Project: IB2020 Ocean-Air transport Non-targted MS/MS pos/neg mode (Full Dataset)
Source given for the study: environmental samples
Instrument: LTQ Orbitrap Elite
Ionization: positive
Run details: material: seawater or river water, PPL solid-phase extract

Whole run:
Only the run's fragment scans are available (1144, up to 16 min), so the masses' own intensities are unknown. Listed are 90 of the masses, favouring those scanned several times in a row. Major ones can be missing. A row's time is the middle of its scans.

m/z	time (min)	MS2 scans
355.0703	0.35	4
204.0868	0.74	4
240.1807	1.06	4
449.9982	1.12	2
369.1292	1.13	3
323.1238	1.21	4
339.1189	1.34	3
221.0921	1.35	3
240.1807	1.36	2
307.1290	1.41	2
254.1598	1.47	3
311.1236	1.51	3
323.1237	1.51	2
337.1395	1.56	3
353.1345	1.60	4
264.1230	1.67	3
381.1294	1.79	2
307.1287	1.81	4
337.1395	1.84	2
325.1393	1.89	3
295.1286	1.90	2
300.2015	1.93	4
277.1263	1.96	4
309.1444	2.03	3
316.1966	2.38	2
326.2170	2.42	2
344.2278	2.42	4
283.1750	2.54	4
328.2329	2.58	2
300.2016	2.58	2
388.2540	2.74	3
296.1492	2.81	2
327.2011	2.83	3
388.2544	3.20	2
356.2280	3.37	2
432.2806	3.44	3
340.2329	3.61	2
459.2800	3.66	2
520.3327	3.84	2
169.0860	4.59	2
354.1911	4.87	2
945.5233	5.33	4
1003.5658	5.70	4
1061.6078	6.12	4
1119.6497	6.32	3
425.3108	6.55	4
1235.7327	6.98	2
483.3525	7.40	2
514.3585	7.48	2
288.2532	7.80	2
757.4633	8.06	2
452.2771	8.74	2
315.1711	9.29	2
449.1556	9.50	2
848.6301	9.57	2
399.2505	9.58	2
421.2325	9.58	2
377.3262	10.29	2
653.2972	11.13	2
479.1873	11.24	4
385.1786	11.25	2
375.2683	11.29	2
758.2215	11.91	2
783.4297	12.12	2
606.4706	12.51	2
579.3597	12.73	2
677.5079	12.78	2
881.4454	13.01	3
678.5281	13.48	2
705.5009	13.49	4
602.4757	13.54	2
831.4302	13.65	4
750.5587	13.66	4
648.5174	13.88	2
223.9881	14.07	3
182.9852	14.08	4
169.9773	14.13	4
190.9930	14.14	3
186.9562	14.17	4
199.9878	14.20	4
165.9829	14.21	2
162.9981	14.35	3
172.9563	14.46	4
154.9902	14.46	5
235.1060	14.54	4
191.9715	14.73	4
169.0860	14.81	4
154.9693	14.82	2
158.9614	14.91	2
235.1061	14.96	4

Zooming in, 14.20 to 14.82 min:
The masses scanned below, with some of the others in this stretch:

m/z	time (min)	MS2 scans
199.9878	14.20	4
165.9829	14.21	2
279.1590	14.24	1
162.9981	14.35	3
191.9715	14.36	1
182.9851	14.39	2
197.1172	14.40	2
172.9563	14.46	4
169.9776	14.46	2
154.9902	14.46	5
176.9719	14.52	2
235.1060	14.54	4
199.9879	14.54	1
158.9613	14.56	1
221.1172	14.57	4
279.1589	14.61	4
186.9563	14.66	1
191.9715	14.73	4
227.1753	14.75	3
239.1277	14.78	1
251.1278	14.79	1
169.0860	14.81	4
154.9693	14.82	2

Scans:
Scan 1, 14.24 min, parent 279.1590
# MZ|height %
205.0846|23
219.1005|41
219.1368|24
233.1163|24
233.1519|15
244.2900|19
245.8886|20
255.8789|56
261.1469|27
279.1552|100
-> Composition C16H23O4+; not identified further.

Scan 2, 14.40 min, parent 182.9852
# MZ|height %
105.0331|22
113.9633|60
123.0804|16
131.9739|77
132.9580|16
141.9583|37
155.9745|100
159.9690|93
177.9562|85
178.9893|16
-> Reads as inorganic or metal-containing ion. Estimated probability 0.80.

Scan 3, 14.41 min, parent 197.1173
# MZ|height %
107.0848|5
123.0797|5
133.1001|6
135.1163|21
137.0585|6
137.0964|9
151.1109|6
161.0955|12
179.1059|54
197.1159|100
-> [M+H]+ of C11H16O3; probably Loliolide, CC1(C)CC(O)CC2(C)OC(=O)C=C12 or a near isomer. Estimated probability 0.82. Class: Benzofurans.
Candidates for C11H16O3 [M+H]+, with the chance of each: Loliolide, CC1(C)CC(O)CC2(C)OC(=O)C=C12 0.43 | none of these 0.57
Assigned peaks: 107.0848 = C8H11+ | 123.0797 = C8H11O+ | 133.1001 = C10H13+ | 135.1163 = C10H15+ | 137.0585 = C8H9O2+ | 137.0964 = C9H13O+ | 151.1109 = C10H15O+ | 161.0955 = C11H13O+ | 179.1059 = C11H15O2+ | 197.1159 = C11H17O3+ (precursor)

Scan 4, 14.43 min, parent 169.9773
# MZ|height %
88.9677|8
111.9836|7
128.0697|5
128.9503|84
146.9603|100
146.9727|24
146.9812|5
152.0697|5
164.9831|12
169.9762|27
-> Reads as inorganic or metal-containing ion. Estimated probability 0.80.

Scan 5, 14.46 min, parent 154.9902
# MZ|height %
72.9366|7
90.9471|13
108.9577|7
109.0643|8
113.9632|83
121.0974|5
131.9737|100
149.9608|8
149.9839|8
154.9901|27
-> Reads as inorganic or metal-containing ion. Estimated probability 0.80.

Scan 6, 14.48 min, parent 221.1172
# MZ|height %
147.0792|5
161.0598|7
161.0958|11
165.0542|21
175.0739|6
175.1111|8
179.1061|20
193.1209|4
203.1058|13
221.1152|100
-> Likely formula C13H16O3 ([M+H]+, ion C13H17O3+). Estimated probability 0.76.
Assigned peaks: 147.0792 = C10H11O+ | 161.0598 = C10H9O2+ | 161.0958 = C11H13O+ | 165.0542 = C9H9O3+ | 175.0739 = C11H11O2+ | 175.1111 = C12H15O+ | 179.1061 = C11H15O2+ | 193.1209 = C12H17O2+ | 203.1058 = C13H15O2+ | 221.1152 = C13H17O3+ (precursor)

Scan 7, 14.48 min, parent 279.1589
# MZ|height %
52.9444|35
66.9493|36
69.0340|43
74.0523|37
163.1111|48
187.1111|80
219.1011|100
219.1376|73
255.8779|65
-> Best ion formula, uncertain: C16H23O4+. Estimated probability 0.89.
Candidates for C16H22O4 [M+H]+, with the chance of each: COC(=O)C12C=CC(=O)C3CC(C(C(C)C)C1)C32OC 0.14 | COC(=O)C12CC(C(C)C)C3CC(C(=O)C=C1OC)C32 0.07 | none of these 0.79
Assigned peaks: 69.0340 = C4H5O+ | 163.1111 = C11H15O+ | 187.1111 = C13H15O+ | 219.1011 = C13H15O3+ | 219.1376 = C14H19O2+

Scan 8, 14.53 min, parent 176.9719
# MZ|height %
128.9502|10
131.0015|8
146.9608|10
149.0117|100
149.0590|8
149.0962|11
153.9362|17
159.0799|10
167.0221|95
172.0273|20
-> Reads as metal adduct ion. Estimated probability 0.77.

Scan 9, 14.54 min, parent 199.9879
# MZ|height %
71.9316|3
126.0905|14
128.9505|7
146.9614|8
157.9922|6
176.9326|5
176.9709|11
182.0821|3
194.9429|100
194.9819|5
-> Reads as inorganic or metal-containing ion. Estimated probability 0.80.

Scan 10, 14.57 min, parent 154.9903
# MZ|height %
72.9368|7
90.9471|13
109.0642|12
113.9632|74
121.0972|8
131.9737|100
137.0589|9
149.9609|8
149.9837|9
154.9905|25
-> Reads as inorganic or metal-containing ion. Estimated probability 0.80.

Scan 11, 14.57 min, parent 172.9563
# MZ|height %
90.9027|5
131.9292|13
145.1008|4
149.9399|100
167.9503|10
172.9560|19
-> Reads as inorganic or metal-containing ion. Estimated probability 0.80.

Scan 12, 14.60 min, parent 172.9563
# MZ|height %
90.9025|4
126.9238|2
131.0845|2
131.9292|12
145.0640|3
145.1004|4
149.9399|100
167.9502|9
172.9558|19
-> Reads as inorganic or metal-containing ion. Estimated probability 0.80.

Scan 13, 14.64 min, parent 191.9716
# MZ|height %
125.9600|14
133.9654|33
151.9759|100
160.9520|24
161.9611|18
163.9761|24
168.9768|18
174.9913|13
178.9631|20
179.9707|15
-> Reads as inorganic or metal-containing ion. Estimated probability 0.80.

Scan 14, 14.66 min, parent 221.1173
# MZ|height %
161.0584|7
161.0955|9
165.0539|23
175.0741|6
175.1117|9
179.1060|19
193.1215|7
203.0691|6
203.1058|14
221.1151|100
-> Likely formula C13H16O3 ([M+H]+, ion C13H17O3+). Estimated probability 0.76.
Assigned peaks: 161.0584 = C10H9O2+ | 161.0955 = C11H13O+ | 165.0539 = C9H9O3+ | 175.0741 = C11H11O2+ | 175.1117 = C12H15O+ | 179.1060 = C11H15O2+ | 193.1215 = C12H17O2+ | 203.1058 = C13H15O2+ | 221.1151 = C13H17O3+ (precursor)

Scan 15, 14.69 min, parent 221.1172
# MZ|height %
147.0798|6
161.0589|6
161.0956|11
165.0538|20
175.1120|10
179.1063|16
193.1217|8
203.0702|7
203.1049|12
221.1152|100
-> Likely formula C13H16O3 ([M+H]+, ion C13H17O3+). Estimated probability 0.75.
Assigned peaks: 147.0798 = C10H11O+ | 161.0589 = C10H9O2+ | 161.0956 = C11H13O+ | 165.0538 = C9H9O3+ | 175.1120 = C12H15O+ | 179.1063 = C11H15O2+ | 193.1217 = C12H17O2+ | 221.1152 = C13H17O3+ (precursor)

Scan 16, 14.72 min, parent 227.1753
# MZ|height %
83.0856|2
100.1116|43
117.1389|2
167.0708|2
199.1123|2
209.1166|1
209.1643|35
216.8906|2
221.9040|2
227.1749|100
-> Tentatively 1,8-diazacyclotetradecane-2,7-dione, O=C1CCCCC(=O)NCCCCCCN1 (C12H22N2O2, [M+H]+). Estimated probability 0.62.
Candidates for C12H22N2O2 [M+H]+, with the chance of each: 1,8-diazacyclotetradecane-2,7-dione, O=C1CCCCC(=O)NCCCCCCN1 0.62 | none of these 0.38
Assigned peaks: 83.0856 = C6H11+ | 100.1116 = C6H14N+ | 209.1643 = C12H21N2O+ | 227.1749 = C12H23N2O2+ (precursor)

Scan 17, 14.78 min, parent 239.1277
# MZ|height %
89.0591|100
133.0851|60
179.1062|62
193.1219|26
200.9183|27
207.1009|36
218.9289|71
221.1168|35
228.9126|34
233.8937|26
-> Neutral losses: H2O to 221.1168, CH4O to 207.1009, CH2O2 to 193.1219, C2H4O2 to 179.1062. Small ions: 133.0851 C6H13O3+, 89.0591 C4H9O2+.

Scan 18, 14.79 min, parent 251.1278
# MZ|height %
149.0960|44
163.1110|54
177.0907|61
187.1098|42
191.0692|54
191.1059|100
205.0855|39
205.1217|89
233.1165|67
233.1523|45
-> Neutral losses: H2O to 233.1165, CH2O2 to 205.1217, C2H6O to 205.0855, C2H4O2 to 191.1059. Ranked ion formulas (unconfirmed): C14H19O4+, score 0.92. The first would be C14H18O4 as [M+H]+. Assuming C14H19O4+: fragment formulas: 233.1165 C14H17O3+, 205.1217 C13H17O2+, 205.0855 C12H13O3+, 191.1059 C12H15O2+, 191.0692 C11H11O3+, 177.0907 C11H13O2+, 163.1110 C11H15O+, 149.0960 C10H13O+.

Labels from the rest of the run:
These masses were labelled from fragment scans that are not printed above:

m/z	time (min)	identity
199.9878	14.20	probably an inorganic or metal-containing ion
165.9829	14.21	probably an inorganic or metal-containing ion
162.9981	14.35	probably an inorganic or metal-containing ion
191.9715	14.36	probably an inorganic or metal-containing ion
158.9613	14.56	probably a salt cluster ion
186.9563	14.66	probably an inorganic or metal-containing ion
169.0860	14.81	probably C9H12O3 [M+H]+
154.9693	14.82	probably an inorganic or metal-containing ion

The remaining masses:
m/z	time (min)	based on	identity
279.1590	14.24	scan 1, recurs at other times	probably C16H23O4+ (perhaps background, or a peak's tail)
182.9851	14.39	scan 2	probably an inorganic or metal-containing ion
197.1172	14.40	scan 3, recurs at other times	likely Loliolide or an isomer, C11H16O3 [M+H]+ (perhaps background, or a peak's tail)
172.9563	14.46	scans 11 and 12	probably an inorganic or metal-containing ion
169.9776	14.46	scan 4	probably an inorganic or metal-containing ion
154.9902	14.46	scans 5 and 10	probably an inorganic or metal-containing ion
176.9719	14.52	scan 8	probably a metal adduct ion
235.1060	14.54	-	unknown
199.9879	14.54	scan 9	probably an inorganic or metal-containing ion
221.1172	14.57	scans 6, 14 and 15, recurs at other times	probably C13H16O3 [M+H]+ (perhaps background, or a peak's tail)
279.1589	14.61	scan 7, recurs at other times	tentatively C16H23O4+ (perhaps background, or a peak's tail)
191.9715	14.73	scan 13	probably an inorganic or metal-containing ion
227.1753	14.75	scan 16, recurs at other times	tentatively 1,8-diazacyclotetradecane-2,7-dione, C12H22N2O2 [M+H]+, usually a lab contaminant (perhaps background, or a peak's tail)
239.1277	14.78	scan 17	unknown
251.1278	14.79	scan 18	unknown